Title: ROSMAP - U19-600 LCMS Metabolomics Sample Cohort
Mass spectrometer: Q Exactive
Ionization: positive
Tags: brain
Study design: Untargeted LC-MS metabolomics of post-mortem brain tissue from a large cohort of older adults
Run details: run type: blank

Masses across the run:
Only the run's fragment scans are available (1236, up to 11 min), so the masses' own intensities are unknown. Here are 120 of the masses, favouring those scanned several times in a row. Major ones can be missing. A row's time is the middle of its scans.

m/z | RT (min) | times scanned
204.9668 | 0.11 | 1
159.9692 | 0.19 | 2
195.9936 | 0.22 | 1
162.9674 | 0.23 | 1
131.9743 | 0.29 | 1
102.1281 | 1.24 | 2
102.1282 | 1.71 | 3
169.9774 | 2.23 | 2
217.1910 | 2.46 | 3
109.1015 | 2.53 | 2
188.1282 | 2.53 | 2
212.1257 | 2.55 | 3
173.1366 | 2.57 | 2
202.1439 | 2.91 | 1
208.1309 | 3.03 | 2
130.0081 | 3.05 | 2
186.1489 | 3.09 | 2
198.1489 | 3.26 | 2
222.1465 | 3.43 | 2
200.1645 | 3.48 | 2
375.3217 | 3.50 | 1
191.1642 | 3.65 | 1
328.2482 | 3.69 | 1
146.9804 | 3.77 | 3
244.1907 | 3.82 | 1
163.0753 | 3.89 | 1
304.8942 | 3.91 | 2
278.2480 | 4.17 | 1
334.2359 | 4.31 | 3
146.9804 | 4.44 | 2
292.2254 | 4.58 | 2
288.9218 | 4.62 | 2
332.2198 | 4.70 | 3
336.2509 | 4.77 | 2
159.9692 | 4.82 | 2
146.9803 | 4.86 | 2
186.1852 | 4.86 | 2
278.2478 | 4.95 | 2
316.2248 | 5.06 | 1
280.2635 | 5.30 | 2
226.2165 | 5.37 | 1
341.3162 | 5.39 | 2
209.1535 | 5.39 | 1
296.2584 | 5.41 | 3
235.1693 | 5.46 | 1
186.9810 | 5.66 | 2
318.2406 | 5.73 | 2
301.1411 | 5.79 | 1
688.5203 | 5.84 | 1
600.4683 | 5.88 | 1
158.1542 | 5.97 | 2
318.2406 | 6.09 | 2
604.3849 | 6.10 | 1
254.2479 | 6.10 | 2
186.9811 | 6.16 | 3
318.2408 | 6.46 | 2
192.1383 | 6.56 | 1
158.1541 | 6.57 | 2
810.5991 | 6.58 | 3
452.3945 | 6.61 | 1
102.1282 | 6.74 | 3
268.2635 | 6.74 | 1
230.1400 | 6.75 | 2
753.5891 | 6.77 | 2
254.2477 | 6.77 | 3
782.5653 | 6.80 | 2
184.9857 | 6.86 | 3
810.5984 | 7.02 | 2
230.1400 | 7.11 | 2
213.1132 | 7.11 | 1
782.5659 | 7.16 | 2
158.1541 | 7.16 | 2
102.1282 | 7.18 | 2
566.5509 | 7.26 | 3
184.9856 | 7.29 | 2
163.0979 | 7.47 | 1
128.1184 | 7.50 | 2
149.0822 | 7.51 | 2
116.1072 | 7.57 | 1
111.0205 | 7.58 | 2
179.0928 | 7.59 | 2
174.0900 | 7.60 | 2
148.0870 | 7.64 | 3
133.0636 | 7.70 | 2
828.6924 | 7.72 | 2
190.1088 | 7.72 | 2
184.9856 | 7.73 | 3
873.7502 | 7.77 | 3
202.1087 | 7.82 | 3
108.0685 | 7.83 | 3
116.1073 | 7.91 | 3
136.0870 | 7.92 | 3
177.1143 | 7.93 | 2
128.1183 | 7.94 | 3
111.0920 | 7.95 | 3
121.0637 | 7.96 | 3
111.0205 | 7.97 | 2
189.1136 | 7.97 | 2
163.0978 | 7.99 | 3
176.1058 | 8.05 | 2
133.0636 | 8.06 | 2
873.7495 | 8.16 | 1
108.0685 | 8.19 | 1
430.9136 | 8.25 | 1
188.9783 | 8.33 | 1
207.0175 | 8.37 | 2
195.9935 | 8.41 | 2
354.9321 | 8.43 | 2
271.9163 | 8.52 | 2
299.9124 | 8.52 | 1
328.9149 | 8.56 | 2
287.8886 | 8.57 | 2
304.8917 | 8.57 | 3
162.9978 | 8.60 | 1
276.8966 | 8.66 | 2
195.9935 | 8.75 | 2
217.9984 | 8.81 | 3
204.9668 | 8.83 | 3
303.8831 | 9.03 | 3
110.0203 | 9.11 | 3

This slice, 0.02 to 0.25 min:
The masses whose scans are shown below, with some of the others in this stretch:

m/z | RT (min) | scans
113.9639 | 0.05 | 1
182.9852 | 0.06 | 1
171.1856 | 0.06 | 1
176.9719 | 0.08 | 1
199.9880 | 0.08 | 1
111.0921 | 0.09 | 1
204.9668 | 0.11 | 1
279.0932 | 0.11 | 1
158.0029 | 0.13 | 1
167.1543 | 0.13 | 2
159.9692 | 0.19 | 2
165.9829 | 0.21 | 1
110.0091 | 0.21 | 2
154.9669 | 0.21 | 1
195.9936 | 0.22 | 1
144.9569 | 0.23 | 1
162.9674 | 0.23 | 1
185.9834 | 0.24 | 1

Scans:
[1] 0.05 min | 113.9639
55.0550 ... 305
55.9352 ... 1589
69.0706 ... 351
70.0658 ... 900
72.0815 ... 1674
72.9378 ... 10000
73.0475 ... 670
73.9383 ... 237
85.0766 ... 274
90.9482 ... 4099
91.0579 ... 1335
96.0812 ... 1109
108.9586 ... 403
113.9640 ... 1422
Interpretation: Reads as iron adduct ion (FeC2H4NO+). Estimated probability 0.97.

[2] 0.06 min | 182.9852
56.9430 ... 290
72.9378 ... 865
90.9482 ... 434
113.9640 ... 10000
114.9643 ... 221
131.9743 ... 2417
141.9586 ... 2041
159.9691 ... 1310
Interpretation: Reads as inorganic or metal-containing ion. Estimated probability 0.80.

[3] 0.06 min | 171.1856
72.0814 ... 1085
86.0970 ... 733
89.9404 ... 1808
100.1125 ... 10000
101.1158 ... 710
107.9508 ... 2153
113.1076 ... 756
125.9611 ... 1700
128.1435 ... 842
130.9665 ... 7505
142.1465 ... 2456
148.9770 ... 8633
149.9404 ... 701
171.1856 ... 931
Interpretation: C10H23N2+; most likely C10H22N2 as [M+H]+. No structure assigned. Some main peaks are unassigned, so the spectrum may be mixed.

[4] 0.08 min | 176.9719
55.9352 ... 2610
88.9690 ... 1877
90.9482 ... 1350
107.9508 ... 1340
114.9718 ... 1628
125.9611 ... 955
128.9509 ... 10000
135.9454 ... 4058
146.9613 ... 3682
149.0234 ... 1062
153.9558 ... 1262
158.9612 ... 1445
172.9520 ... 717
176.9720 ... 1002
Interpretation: Reads as inorganic or metal-containing ion. Estimated probability 0.80.

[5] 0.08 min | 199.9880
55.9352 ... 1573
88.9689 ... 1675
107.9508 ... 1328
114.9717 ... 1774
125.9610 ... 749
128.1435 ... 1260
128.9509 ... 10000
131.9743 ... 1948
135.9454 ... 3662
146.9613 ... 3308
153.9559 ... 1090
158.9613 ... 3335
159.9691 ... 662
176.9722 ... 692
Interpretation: Reads as inorganic or metal-containing ion. Estimated probability 0.80.

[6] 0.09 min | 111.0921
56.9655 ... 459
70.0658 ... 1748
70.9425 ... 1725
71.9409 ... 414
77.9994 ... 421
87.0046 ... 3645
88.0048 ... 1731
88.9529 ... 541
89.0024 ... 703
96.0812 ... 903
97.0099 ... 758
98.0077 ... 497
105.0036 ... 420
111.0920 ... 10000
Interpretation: Tentative composition C6H11N2+. A better scan would help confirm this.

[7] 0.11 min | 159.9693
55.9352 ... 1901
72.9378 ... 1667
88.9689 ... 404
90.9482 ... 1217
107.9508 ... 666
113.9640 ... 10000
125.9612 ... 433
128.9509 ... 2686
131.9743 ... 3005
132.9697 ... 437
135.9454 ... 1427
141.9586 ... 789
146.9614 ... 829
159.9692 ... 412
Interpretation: Reads as inorganic or metal-containing ion. Estimated probability 0.80.

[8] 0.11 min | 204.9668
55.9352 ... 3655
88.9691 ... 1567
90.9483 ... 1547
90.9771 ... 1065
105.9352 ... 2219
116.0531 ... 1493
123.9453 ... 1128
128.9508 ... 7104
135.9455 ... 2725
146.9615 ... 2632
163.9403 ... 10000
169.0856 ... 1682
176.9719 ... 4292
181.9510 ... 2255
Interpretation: Reads as inorganic or metal-containing ion. Estimated probability 0.80.

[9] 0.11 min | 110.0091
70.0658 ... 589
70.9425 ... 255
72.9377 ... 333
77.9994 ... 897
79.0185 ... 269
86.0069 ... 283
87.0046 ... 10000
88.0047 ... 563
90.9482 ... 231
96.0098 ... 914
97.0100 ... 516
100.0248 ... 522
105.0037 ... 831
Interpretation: Reads as magnesium adduct ion (MgC3H4NO2+). Estimated probability 0.94.

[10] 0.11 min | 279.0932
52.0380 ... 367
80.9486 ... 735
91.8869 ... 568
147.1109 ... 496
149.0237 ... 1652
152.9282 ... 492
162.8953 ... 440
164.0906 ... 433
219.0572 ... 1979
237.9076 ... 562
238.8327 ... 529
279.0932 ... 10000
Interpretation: Composition C18H16OP+; not identified further. A better scan would help confirm this.

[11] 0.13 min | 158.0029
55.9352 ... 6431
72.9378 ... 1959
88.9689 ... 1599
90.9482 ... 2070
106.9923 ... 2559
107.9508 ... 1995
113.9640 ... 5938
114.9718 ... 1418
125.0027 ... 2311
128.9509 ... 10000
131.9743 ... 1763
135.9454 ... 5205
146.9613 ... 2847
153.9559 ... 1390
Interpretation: Reads as inorganic or metal-containing ion. Estimated probability 0.80.

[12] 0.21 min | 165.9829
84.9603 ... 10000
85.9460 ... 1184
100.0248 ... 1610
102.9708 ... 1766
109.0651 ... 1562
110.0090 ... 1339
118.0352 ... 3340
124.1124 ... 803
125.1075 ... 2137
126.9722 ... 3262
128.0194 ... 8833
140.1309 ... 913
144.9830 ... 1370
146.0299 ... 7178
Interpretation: Formula: undetermined. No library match.

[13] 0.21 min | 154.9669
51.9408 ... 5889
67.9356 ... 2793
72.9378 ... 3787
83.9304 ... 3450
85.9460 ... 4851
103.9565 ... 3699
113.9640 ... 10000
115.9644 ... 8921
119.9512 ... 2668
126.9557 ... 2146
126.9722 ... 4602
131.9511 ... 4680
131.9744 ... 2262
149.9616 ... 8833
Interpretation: Reads as inorganic or metal-containing ion. Estimated probability 0.80.

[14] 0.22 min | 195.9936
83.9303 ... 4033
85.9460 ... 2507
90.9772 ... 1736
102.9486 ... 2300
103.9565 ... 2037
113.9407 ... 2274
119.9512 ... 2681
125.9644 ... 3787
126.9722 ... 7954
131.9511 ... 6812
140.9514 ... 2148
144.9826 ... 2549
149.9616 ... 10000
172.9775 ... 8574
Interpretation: Reads as inorganic or metal-containing ion. Estimated probability 0.80.

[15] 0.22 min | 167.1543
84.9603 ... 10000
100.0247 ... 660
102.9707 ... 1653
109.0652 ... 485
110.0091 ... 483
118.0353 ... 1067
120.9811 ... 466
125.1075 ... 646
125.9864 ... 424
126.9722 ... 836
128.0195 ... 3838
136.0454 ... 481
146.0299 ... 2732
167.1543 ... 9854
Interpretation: Tentative composition C10H19N2+. This spectrum alone may not be enough to confirm it. Some main peaks are unassigned, so the spectrum may be mixed.

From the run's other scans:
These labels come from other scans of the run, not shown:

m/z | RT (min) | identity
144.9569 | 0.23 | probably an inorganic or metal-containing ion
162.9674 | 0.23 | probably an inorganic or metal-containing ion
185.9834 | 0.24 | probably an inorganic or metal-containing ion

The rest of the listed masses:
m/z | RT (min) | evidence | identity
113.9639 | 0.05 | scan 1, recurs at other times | probably an iron adduct ion (perhaps background, or a peak's tail)
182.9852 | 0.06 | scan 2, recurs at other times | probably an inorganic or metal-containing ion (perhaps background, or a peak's tail)
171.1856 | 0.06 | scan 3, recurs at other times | probably C10H22N2 [M+H]+ (the spectrum may be mixed) (perhaps background, or a peak's tail)
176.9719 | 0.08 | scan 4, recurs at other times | probably an inorganic or metal-containing ion (perhaps background, or a peak's tail)
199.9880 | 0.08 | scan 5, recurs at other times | probably an inorganic or metal-containing ion (perhaps background, or a peak's tail)
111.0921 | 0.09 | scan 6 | tentatively C6H11N2+
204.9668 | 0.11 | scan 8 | probably an inorganic or metal-containing ion
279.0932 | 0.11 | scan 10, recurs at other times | probably C18H16OP+ (perhaps background, or a peak's tail)
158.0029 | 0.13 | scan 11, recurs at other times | probably an inorganic or metal-containing ion (perhaps background, or a peak's tail)
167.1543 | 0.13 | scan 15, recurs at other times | tentatively C10H19N2+ (the spectrum may be mixed) (perhaps background, or a peak's tail)
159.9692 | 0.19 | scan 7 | probably an inorganic or metal-containing ion
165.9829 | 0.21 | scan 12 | unlabelled
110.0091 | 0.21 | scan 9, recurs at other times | probably a magnesium adduct ion (perhaps background, or a peak's tail)
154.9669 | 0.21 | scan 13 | probably an inorganic or metal-containing ion
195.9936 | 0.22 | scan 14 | probably an inorganic or metal-containing ion